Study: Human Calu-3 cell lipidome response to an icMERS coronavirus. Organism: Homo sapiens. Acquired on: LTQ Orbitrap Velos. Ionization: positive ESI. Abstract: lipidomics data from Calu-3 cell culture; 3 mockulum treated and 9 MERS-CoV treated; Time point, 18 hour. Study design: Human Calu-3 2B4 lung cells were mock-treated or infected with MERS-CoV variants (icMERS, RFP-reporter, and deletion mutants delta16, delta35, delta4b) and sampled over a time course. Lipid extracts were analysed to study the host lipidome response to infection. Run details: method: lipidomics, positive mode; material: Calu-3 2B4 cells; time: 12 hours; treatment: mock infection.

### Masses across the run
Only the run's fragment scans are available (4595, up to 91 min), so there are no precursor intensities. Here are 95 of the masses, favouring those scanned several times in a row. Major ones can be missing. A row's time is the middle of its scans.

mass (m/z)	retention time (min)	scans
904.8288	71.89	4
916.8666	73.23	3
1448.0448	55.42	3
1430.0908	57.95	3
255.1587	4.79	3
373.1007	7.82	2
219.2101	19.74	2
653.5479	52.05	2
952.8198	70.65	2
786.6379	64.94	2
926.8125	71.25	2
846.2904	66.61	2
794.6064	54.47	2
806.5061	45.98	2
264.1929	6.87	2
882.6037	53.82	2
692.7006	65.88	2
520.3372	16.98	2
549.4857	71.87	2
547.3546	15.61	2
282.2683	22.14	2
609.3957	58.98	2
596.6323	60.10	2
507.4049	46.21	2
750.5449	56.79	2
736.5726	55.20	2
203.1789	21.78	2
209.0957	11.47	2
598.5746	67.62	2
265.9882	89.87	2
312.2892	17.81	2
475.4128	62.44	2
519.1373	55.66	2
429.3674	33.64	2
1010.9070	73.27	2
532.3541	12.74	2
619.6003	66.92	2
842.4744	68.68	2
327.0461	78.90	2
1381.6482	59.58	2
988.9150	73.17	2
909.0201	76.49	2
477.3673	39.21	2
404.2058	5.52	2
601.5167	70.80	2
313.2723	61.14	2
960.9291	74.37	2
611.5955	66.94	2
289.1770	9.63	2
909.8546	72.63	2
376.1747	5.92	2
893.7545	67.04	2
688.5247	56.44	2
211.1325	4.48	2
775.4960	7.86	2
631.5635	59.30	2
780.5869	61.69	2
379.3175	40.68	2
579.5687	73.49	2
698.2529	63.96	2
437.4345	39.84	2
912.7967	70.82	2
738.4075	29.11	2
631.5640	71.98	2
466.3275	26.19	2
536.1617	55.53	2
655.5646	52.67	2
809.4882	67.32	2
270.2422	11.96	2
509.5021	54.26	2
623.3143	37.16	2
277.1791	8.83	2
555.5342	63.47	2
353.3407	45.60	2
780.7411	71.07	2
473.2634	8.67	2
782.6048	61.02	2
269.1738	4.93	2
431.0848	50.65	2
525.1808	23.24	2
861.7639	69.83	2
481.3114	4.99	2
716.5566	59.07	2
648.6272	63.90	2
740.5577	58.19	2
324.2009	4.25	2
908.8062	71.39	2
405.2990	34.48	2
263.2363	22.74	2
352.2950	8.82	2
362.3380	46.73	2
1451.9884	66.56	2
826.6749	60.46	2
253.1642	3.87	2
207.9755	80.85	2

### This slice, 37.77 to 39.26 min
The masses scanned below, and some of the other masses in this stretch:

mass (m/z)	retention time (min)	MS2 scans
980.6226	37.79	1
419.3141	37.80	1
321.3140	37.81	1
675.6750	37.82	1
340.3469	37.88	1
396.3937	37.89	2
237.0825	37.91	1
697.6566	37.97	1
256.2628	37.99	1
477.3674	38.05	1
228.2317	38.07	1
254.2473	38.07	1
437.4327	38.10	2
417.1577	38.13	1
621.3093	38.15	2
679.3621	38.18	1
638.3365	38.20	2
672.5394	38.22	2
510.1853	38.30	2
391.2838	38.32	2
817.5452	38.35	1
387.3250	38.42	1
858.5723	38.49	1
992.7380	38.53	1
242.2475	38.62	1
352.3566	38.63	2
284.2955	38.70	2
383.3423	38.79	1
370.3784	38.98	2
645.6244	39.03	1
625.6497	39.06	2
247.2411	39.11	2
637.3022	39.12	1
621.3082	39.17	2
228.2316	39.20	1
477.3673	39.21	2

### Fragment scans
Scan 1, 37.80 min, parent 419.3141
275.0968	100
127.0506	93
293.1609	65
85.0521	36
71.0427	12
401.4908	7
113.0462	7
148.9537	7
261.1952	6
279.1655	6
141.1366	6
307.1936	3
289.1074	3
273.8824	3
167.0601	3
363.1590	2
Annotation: Composition C26H43O4+; not identified further. A better scan would help confirm this. Some main peaks are unassigned, so the spectrum may be mixed.

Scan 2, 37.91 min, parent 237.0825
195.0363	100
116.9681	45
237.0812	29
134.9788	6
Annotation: Reads as inorganic or metal-containing ion. Estimated probability 0.93.

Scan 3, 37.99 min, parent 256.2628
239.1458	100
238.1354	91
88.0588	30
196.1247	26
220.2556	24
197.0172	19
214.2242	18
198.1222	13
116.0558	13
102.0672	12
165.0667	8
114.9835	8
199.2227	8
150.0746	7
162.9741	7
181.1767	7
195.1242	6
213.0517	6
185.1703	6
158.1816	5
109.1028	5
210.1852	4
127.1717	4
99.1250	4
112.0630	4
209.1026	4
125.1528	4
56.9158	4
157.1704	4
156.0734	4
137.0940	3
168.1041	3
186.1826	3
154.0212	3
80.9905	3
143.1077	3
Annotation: Best ion formula, uncertain: C16H34NO+. Some main peaks are unassigned, so the spectrum may be mixed.

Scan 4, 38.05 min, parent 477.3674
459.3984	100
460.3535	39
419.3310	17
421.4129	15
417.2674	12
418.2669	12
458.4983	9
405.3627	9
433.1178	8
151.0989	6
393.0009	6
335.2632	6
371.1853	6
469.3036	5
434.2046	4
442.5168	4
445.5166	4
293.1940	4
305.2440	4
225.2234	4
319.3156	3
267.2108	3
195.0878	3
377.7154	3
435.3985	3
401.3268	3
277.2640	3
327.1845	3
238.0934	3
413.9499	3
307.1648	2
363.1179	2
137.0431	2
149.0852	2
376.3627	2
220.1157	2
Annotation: Best ion formula, uncertain: C28H49N2O4+. A better scan would help confirm this.

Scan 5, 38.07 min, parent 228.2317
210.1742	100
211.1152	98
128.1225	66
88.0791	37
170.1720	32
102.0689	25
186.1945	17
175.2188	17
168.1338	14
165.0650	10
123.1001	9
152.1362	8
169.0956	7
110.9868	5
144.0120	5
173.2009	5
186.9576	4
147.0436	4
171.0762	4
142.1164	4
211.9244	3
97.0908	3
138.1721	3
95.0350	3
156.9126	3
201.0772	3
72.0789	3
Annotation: Best ion formula, uncertain: C14H30NO+. A better scan would help confirm this. Some main peaks are unassigned, so the spectrum may be mixed.

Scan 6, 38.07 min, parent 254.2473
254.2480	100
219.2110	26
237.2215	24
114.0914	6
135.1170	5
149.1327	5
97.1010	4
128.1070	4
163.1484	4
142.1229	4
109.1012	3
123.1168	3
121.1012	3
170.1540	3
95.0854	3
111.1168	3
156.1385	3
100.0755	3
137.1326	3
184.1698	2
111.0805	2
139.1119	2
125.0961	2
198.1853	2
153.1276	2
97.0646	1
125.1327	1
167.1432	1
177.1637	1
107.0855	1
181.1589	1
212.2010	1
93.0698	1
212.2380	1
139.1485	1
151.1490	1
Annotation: A weak lead: FA 16:1 amide, C16H31NO, [M+H]+. Estimated probability 0.57.
Annotated peaks:
  m/z 254.2480 C16H32NO+ precursor
  m/z 237.2215 C16H29O+ loss of NH3
  m/z 219.2110 C16H27+ loss of H2O + NH3
  m/z 198.1853 C12H24NO+ loss of C4H8
  m/z 184.1698 C11H22NO+ loss of C5H10
  m/z 181.1589 C12H21O+ loss of C4H11N
  m/z 177.1637 C13H21+
  m/z 170.1540 C10H20NO+ loss of C6H12
  m/z 167.1432 C11H19O+ loss of C5H13N
  m/z 156.1385 C9H18NO+ loss of C7H14
  m/z 153.1276 C10H17O+
  m/z 142.1229 C8H16NO+
  m/z 139.1119 C9H15O+
  m/z 137.1326 C10H17+
  m/z 135.1170 C10H15+
  m/z 128.1070 C7H14NO+
  m/z 125.1327 C9H17+
  m/z 125.0961 C8H13O+
  m/z 123.1168 C9H15+
  m/z 121.1012 C9H13+
  m/z 114.0914 C6H12NO+
  m/z 111.1168 C8H15+
  m/z 111.0805 C7H11O+
  m/z 109.1012 C8H13+
  m/z 107.0855 C8H11+
  m/z 100.0755 C5H10NO+
  m/z 97.1010 C7H13+
  m/z 97.0646 C6H9O+
  m/z 95.0854 C7H11+

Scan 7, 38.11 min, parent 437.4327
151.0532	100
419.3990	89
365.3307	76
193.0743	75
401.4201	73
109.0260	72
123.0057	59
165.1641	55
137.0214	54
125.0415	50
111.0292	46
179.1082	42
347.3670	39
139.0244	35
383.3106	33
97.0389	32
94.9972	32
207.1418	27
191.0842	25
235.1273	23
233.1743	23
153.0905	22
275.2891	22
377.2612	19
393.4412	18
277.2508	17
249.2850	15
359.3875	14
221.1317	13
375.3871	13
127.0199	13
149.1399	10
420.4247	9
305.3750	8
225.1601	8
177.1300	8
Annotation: Composition C29H57O2+; not identified further. A better scan would help confirm this. Some main peaks are unassigned, so the spectrum may be mixed.

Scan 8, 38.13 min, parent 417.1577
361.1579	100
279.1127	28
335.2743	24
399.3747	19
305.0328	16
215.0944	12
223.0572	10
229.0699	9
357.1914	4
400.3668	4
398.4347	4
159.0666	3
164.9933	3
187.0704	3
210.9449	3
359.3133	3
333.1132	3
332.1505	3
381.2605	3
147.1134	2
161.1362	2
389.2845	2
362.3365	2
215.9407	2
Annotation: Best ion formula, uncertain: C19H31O6P2+. A better scan would help confirm this.

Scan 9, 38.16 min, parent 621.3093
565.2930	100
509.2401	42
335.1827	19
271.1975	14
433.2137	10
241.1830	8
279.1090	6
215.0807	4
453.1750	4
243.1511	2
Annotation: Composition C33H51O7P2+; not identified further. A better scan would help confirm this.

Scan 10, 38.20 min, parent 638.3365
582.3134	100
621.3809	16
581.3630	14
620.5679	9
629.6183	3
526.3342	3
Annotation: Best ion formula, uncertain: C33H54NO7P2+. This ion alone may not settle the call. Estimated probability 0.54.
Annotated peaks:
  m/z 582.3134 C30H50NO6P2+ loss of C3H4O

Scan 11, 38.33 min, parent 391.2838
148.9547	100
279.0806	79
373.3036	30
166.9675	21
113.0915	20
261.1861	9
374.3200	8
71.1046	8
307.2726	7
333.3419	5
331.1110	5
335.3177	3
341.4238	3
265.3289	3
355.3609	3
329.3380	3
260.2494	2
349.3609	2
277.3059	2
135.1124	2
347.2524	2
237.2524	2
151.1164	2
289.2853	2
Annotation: Best ion formula, uncertain: C24H39O4+. A better scan would help confirm this. Some main peaks are unassigned, so the spectrum may be mixed.

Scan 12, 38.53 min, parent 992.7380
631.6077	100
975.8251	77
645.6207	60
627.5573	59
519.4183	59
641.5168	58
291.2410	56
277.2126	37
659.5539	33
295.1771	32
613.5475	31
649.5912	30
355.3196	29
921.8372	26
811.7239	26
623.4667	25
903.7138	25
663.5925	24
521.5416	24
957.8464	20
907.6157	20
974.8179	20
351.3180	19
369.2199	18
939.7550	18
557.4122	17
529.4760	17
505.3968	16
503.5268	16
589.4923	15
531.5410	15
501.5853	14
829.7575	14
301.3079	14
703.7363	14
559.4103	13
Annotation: Best ion formula, uncertain: C57H102NO12+. A better scan would help confirm this. Estimated probability 0.72.
Annotated peaks:
  m/z 903.7138 C51H99O12+ loss of C6H3N
  m/z 703.7363 C48H95O2+
  m/z 663.5925 C42H79O5+
  m/z 649.5912 C45H77O2+
  m/z 645.6207 C43H81O3+
  m/z 641.5168 C41H69O5+
  m/z 631.6077 C45H77N+•
  m/z 627.5573 C38H75O6+
  m/z 519.4183 C36H55O2+
  m/z 369.2199 C27H29O+
  m/z 355.3196 C22H43O3+
  m/z 295.1771 C16H25NO4+•

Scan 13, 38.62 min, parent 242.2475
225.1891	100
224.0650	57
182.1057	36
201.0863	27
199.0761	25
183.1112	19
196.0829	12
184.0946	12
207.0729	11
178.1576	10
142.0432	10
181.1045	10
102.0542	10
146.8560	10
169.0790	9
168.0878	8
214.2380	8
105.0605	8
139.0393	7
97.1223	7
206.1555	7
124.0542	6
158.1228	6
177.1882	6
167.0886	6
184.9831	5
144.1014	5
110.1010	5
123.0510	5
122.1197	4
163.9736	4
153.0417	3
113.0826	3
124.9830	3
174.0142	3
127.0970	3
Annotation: Best ion formula, uncertain: C15H32NO+. A better scan would help confirm this. Some main peaks are unassigned, so the spectrum may be mixed.

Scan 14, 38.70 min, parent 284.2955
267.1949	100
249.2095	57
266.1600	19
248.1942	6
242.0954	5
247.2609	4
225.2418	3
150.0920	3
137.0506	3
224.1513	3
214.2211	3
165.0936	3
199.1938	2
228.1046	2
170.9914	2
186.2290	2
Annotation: Best ion formula, uncertain: C18H38NO+. A better scan would help confirm this. Some main peaks are unassigned, so the spectrum may be mixed.

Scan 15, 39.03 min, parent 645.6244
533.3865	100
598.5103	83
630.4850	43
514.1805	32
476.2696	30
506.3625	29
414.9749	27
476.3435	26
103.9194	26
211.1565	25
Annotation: Best ion formula, uncertain: C40H82N2NaO2+. This ion alone may not settle the call.

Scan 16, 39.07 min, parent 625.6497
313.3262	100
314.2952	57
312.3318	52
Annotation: Best ion formula, uncertain: C40H83N2O2+. The selected precursor is its M+2 isotope peak.

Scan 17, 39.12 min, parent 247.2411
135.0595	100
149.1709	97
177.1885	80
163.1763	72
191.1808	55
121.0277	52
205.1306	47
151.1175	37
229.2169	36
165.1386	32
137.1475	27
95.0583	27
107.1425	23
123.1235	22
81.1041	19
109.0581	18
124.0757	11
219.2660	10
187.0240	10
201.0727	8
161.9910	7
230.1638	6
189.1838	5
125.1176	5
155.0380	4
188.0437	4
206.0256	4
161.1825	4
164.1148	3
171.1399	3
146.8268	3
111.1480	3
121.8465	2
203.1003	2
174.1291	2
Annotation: Composition C18H31+; not identified further. A better scan would help confirm this. Some main peaks are unassigned, so the spectrum may be mixed.

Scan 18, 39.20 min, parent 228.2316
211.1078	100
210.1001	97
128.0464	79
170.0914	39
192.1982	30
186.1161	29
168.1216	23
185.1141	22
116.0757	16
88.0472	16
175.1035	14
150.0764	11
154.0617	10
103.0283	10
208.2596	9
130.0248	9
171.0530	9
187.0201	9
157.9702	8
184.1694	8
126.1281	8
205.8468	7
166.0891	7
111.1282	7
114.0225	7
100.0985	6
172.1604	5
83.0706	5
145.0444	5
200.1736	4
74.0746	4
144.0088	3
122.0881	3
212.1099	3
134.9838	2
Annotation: Best ion formula, uncertain: C14H30NO+. Some main peaks are unassigned, so the spectrum may be mixed.

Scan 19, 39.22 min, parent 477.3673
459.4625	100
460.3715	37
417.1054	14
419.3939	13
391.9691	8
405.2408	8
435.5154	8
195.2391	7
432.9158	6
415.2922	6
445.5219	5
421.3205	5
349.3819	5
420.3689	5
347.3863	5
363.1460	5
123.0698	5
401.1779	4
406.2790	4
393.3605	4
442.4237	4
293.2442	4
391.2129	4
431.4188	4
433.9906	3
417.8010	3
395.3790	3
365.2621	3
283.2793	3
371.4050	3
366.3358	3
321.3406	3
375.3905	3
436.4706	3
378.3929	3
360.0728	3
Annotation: Best ion formula, uncertain: C28H49N2O4+. A better scan would help confirm this.

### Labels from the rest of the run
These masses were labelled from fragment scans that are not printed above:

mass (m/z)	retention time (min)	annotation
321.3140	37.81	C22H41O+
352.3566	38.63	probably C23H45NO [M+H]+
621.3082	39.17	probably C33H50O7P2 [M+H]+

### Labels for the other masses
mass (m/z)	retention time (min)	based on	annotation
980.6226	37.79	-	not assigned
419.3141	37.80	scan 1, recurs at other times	probably C26H43O4+ (the spectrum may be mixed) (perhaps background, or a peak's tail)
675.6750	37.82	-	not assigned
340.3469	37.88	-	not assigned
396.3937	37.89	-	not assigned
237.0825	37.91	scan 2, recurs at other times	probably an inorganic or metal-containing ion (perhaps background, or a peak's tail)
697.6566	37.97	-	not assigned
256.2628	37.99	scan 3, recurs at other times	tentatively C16H34NO+ (the spectrum may be mixed) (perhaps background, or a peak's tail)
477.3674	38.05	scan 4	tentatively C28H49N2O4+
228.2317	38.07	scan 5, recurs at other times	tentatively C14H30NO+ (the spectrum may be mixed) (perhaps background, or a peak's tail)
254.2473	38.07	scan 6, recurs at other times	tentatively FA 16:1 amide, C16H31NO [M+H]+ (perhaps background, or a peak's tail)
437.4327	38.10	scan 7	probably C29H57O2+ (the spectrum may be mixed)
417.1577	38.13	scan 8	tentatively C19H31O6P2+
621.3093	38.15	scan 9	probably C33H51O7P2+
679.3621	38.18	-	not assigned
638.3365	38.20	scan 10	tentatively C33H54NO7P2+
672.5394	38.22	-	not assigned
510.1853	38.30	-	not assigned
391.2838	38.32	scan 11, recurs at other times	tentatively C24H39O4+ (the spectrum may be mixed) (perhaps background, or a peak's tail)
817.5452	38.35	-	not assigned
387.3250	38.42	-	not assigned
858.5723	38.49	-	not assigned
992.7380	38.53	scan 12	tentatively C57H102NO12+
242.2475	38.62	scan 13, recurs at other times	tentatively C15H32NO+ (the spectrum may be mixed) (perhaps background, or a peak's tail)
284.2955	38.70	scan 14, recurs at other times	tentatively C18H38NO+ (the spectrum may be mixed) (perhaps background, or a peak's tail)
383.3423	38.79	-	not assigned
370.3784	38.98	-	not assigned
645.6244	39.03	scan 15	tentatively C40H82N2NaO2+
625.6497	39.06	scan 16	perhaps an isotope peak of C40H83N2O2+
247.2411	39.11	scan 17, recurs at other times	probably C18H31+ (the spectrum may be mixed) (perhaps background, or a peak's tail)
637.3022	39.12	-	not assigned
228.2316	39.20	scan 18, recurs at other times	tentatively C14H30NO+ (the spectrum may be mixed) (perhaps background, or a peak's tail)
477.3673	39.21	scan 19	tentatively C28H49N2O4+